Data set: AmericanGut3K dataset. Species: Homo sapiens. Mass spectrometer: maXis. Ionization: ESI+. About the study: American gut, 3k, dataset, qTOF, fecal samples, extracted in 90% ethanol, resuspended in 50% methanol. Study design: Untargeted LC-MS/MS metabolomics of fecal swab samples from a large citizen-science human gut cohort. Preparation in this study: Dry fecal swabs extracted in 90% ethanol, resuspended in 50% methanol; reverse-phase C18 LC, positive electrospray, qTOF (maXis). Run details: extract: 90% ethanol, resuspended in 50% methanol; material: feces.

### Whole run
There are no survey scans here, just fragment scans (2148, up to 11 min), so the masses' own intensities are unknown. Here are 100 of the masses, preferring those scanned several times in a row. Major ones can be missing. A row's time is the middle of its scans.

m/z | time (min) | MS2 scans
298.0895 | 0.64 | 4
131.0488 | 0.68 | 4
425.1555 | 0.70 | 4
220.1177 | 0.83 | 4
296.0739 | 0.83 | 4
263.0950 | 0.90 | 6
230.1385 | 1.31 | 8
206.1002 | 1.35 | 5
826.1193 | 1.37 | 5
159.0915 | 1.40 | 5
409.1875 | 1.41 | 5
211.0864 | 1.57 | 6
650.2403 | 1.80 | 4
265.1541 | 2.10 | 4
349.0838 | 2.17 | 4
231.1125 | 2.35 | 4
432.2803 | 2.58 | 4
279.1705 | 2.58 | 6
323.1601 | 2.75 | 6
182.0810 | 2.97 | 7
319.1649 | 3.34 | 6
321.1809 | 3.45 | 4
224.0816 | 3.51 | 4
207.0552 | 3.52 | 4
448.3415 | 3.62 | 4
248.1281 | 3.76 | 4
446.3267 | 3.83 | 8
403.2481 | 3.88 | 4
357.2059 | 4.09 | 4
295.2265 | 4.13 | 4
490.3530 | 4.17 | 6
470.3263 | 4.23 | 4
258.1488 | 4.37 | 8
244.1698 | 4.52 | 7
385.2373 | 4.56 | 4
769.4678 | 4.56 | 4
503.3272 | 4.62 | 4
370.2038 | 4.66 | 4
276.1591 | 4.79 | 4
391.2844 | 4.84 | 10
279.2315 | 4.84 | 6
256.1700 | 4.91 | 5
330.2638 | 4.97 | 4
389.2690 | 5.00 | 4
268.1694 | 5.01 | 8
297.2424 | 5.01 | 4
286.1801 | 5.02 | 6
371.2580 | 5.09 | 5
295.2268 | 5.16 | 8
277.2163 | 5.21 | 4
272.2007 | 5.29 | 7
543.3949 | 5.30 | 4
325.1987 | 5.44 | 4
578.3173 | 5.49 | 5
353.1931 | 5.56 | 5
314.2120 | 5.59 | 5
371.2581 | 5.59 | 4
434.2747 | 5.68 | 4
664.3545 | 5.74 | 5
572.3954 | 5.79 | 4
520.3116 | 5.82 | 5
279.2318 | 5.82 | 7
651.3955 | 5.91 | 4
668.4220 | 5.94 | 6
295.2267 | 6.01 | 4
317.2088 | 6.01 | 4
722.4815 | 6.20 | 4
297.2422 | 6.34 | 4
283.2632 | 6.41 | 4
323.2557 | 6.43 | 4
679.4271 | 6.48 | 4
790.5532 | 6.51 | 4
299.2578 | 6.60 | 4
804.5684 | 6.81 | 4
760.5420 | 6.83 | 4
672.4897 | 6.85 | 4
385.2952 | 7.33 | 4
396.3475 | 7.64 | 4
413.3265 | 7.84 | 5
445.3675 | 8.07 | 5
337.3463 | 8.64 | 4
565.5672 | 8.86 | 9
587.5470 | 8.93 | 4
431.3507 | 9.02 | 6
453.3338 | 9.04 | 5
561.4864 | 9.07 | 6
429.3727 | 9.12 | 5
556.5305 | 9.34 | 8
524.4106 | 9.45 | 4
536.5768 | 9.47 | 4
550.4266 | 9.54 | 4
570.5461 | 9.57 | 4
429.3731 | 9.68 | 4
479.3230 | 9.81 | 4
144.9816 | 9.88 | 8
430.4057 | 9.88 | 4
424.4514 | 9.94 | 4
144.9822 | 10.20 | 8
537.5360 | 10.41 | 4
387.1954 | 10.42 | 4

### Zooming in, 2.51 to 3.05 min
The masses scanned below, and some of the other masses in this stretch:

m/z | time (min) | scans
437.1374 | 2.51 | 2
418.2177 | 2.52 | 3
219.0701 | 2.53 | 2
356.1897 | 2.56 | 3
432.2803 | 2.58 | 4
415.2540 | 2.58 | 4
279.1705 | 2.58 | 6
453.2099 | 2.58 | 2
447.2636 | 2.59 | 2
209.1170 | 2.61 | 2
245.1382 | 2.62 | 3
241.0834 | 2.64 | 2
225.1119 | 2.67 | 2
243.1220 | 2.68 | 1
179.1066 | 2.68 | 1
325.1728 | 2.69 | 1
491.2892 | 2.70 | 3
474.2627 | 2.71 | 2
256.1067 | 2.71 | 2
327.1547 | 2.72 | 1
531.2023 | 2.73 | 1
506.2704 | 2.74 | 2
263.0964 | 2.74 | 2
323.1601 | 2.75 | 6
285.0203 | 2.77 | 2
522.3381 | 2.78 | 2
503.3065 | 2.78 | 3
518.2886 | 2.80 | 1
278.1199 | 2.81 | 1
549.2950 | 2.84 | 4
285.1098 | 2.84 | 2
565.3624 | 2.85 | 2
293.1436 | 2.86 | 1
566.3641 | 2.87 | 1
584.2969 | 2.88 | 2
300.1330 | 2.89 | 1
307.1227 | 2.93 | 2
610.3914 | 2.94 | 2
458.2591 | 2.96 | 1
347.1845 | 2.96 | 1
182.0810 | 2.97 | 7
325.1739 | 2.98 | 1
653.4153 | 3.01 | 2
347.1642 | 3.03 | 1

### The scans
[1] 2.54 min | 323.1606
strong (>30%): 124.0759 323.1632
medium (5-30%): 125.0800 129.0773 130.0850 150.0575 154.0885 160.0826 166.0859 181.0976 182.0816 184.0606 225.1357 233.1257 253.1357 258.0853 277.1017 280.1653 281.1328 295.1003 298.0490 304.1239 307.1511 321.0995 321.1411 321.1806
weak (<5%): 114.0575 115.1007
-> Tentative composition C16H23N2O5+. This scan alone may not settle the call.
Assigned peaks:
  m/z 323.1632 C16H23N2O5+ precursor
  m/z 184.0606 C8H10NO4+
  m/z 182.0816 C9H12NO3+
  m/z 181.0976 C9H13N2O2+
  m/z 166.0859 C9H12NO2+
  m/z 130.0850 C6H12NO2+
  m/z 124.0759 C7H10NO+

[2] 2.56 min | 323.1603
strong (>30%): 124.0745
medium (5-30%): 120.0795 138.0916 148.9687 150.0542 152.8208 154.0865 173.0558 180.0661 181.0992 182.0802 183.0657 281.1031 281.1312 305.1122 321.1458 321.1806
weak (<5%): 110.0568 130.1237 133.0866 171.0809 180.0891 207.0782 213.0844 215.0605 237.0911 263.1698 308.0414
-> Tentative composition C16H23N2O5+. This scan alone may not settle the call.
Assigned peaks:
  m/z 183.0657 C9H11O4+
  m/z 182.0802 C9H12NO3+
  m/z 180.0661 C9H10NO3+
  m/z 173.0558 C6H9N2O4+
  m/z 171.0809 C12H11O+
  m/z 154.0865 C8H12NO2+
  m/z 150.0542 C8H8NO2+
  m/z 138.0916 C8H12NO+
  m/z 133.0866 C6H13O3+
  m/z 124.0745 C7H10NO+

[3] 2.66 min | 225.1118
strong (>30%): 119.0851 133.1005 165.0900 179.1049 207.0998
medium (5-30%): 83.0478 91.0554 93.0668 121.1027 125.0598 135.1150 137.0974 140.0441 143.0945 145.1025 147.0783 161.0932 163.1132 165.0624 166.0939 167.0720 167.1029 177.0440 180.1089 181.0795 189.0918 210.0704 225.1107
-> Ion formula C12H17O4+; adduct and structure open. This scan alone may not settle the call.

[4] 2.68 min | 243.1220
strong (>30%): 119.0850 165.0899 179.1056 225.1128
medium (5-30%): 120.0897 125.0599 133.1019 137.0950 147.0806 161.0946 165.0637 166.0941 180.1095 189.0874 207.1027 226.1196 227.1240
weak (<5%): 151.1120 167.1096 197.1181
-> C12H19O5+; most likely C12H18O5 as [M+H]+. No structure assigned.
Assigned peaks:
  m/z 226.1196 C12H18O4+•
  m/z 179.1056 C11H15O2+
  m/z 165.0899 C10H13O2+
  m/z 151.1120 C10H15O+
  m/z 147.0806 C10H11O+
  m/z 137.0950 C9H13O+
  m/z 125.0599 C7H9O2+
  m/z 119.0850 C9H11+
Ranked candidates for C12H18O5 [M+H]+:
  O=C(O)CCC12CCCCC1(O)OC(=O)CC2 0.10
  O=C(O)CCC1(CCC(=O)O)CCCCC1=O 0.09
  O=C(O)CCCCC1C(=O)CCC1CC(=O)O (in silico) 0.07
  CC1CCC(CC(=O)O)C(CCC(=O)O)C1=O 0.05
  3-[3-(2-carboxyethyl)-2-oxocyclohexyl]propanoic acid, O=C(O)CCC1CCCC(CCC(=O)O)C1=O 0.04
  not listed 0.65

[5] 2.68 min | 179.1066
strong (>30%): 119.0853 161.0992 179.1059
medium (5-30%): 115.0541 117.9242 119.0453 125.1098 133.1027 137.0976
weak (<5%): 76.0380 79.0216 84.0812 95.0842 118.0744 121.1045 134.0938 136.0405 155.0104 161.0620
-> C11H15O2+; most likely C11H14O2 as [M+H]+. No structure assigned.

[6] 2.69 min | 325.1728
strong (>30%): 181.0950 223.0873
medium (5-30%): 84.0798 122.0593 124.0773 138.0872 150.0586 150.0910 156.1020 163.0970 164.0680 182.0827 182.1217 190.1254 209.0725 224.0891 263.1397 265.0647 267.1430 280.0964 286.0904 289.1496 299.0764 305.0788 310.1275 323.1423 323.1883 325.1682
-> Tentative composition C14H26N2NaO5+. Another ion of the same compound would help confirm this.

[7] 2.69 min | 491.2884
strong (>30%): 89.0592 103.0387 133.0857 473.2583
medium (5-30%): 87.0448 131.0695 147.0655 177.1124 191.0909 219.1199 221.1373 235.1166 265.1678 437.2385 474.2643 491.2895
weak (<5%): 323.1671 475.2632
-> Small ions: 133.0857 C6H13O3+, 103.0387 C4H7O3+, 89.0592 C4H9O2+.

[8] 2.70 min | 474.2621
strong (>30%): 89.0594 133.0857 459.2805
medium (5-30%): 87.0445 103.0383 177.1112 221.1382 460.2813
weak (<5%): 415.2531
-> Small ions: 133.0857 C6H13O3+, 103.0383 C4H7O3+, 89.0594 C4H9O2+, 87.0445 C4H7O2+.

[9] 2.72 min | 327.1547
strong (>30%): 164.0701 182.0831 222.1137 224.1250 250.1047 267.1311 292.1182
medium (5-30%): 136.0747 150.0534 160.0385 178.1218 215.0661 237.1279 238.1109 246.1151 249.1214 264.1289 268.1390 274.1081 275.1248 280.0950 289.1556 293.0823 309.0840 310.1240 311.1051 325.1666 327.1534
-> Tentative composition C15H23N2O6+. Another ion of the same compound would help confirm this.

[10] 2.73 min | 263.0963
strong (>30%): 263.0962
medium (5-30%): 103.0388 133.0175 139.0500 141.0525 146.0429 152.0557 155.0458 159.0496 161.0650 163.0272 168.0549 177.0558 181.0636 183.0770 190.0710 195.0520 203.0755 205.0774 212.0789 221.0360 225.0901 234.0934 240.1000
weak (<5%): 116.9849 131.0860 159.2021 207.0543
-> Neutral losses: C2H4O2 to 203.0755. Small ions: 103.0388 C4H7O3+.

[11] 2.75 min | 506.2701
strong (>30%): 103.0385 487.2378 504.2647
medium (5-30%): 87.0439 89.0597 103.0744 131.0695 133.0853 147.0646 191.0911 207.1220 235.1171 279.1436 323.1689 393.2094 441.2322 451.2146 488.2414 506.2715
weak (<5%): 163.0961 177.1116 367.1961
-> Small ions: 103.0385 C4H7O3+, 89.0597 C4H9O2+, 87.0439 C4H7O2+.

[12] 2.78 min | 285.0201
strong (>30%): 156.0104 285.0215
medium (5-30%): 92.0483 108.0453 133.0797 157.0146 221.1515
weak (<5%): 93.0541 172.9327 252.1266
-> [M+H]+ of C10H9ClN4O2S; probably Sulfachloropyridazine, Nc1ccc(S(=O)(=O)Nc2ccc(Cl)nn2)cc1 or a near isomer. This scan alone may not settle the call.
Assigned peaks:
  m/z 285.0215 C10H10ClN4O2S+ precursor
  m/z 156.0104 C6H6NO2S+

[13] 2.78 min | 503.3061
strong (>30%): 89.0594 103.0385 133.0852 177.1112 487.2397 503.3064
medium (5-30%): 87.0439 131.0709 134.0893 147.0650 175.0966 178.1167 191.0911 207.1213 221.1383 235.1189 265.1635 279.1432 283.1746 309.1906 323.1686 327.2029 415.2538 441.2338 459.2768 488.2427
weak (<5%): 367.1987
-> Ion formula C22H47O12+; adduct and structure open.
Assigned peaks:
  m/z 503.3064 C22H47O12+ precursor
  m/z 441.2338 C19H37O11+
  m/z 415.2538 C18H39O10+
  m/z 309.1906 C14H29O7+
  m/z 283.1746 C12H27O7+
  m/z 265.1635 C12H25O6+
  m/z 221.1383 C10H21O5+
  m/z 207.1213 C9H19O5+
  m/z 191.0911 C8H15O5+
  m/z 177.1112 C8H17O4+
  m/z 175.0966 C8H15O4+
  m/z 147.0650 C6H11O4+
  m/z 133.0852 C6H13O3+
  m/z 131.0709 C6H11O3+
  m/z 103.0385 C4H7O3+
  m/z 89.0594 C4H9O2+
  m/z 87.0439 C4H7O2+

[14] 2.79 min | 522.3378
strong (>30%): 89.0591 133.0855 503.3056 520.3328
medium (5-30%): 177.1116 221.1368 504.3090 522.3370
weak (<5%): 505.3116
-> Small ions: 133.0855 C6H13O3+, 89.0591 C4H9O2+.

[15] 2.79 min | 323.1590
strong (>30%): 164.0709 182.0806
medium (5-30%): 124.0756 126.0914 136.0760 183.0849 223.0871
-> Tentative composition C16H23N2O5+.
Assigned peaks:
  m/z 223.0871 C14H11N2O+
  m/z 182.0806 C9H12NO3+
  m/z 164.0709 C9H10NO2+
  m/z 136.0760 C8H10NO+
  m/z 126.0914 C7H12NO+
  m/z 124.0756 C7H10NO+

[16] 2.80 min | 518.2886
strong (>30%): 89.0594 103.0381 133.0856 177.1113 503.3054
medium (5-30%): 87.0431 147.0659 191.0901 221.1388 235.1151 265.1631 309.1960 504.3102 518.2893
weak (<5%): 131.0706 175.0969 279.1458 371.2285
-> Small ions: 147.0659 C7H7N4+, 133.0856 C6H13O3+, 103.0381 C4H7O3+, 89.0594 C4H9O2+.

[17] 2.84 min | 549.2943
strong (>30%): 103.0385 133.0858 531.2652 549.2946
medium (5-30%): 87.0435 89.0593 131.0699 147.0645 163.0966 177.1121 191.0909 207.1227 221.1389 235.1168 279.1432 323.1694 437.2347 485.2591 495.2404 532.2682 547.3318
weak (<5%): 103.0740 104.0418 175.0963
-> Small ions: 133.0858 C6H13O3+, 131.0699 C6H11O3+, 103.0385 C4H7O3+, 89.0593 C4H9O2+, 87.0435 C4H7O2+.

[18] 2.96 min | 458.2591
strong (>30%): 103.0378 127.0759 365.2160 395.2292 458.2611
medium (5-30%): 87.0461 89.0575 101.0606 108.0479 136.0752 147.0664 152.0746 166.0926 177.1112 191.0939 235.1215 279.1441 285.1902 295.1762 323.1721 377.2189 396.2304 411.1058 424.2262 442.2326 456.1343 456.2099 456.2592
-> Small ions: 147.0664 C7H7N4+, 136.0752 C8H10NO+.

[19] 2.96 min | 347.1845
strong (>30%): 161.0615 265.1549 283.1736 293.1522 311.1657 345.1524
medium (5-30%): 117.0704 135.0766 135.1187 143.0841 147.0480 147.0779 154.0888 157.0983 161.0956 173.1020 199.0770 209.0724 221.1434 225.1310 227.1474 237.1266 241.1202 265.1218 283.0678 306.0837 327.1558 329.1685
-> Ion formula C20H27O5+; adduct and structure open.

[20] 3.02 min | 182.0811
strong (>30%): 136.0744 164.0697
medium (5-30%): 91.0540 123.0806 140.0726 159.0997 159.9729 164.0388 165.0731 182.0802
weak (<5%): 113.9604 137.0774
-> C9H12NO3+; most likely C9H11NO3 as [M+H]+. No structure assigned.

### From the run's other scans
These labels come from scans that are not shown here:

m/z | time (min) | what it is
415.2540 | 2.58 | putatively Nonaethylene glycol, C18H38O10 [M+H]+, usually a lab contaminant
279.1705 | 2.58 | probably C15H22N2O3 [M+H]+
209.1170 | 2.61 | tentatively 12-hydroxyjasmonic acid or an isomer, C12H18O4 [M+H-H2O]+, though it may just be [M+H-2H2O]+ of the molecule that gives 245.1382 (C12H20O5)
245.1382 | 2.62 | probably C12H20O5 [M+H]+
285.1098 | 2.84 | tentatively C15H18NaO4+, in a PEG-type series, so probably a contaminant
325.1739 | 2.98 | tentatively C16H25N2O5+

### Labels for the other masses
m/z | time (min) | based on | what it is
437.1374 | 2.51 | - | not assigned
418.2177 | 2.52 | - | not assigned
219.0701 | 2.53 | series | likely an ethoxylated polymer, one of a series 44.026 Da apart in neutral mass
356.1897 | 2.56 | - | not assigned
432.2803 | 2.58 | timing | probably [M+NH4]+ of the molecule that gives 415.2540 (putatively Nonaethylene glycol), usually a lab contaminant
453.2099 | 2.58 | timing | probably [M+K]+ of the molecule that gives 415.2540 (putatively Nonaethylene glycol), usually a lab contaminant
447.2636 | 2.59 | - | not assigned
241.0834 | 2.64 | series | likely an ethoxylated polymer, one of a series 44.026 Da apart in neutral mass
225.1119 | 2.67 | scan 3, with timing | probably [M+H-H2O]+ of the molecule that gives 243.1220 (C12H18O5)
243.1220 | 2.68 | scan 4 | probably C12H18O5 [M+H]+
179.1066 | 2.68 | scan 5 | probably C11H14O2 [M+H]+
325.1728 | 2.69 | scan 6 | tentatively C14H26N2NaO5+
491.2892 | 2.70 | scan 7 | not assigned
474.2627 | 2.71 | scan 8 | not assigned
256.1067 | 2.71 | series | likely an ethoxylated polymer, one of a series 44.026 Da apart in neutral mass
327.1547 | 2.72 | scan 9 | tentatively C15H23N2O6+
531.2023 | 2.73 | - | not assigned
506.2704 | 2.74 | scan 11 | not assigned
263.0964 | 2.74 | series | likely an ethoxylated polymer, one of a series 44.026 Da apart in neutral mass
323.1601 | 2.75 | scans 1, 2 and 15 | tentatively C16H23N2O5+
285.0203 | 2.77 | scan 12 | likely Sulfachloropyridazine or an isomer, C10H9ClN4O2S [M+H]+, often an added standard
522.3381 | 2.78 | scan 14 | not assigned
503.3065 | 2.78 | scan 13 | C22H47O12+
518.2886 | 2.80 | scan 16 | not assigned
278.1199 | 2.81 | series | likely an ethoxylated polymer, one of a series 44.026 Da apart in neutral mass
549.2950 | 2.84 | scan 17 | not assigned
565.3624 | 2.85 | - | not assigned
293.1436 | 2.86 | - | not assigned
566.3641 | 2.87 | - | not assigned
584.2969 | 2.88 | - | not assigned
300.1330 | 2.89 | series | likely an ethoxylated polymer, one of a series 44.026 Da apart in neutral mass
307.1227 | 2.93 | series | likely an ethoxylated polymer, one of a series 44.026 Da apart in neutral mass
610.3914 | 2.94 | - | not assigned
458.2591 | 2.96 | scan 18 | not assigned
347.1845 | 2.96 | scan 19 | probably C20H27O5+
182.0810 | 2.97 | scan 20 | probably C9H11NO3 [M+H]+
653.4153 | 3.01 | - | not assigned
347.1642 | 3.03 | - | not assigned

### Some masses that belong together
- At 2.58 min, 3 masses probably come from one molecule, putatively Nonaethylene glycol (C18H38O10), usually a lab contaminant: 415.2540 [M+H]+, 432.2803 [M+NH4]+ and 453.2099 [M+K]+.
- At 2.68 min, 2 masses probably come from one molecule, C12H18O5: 243.1220 [M+H]+ and 225.1119 [M+H-H2O]+.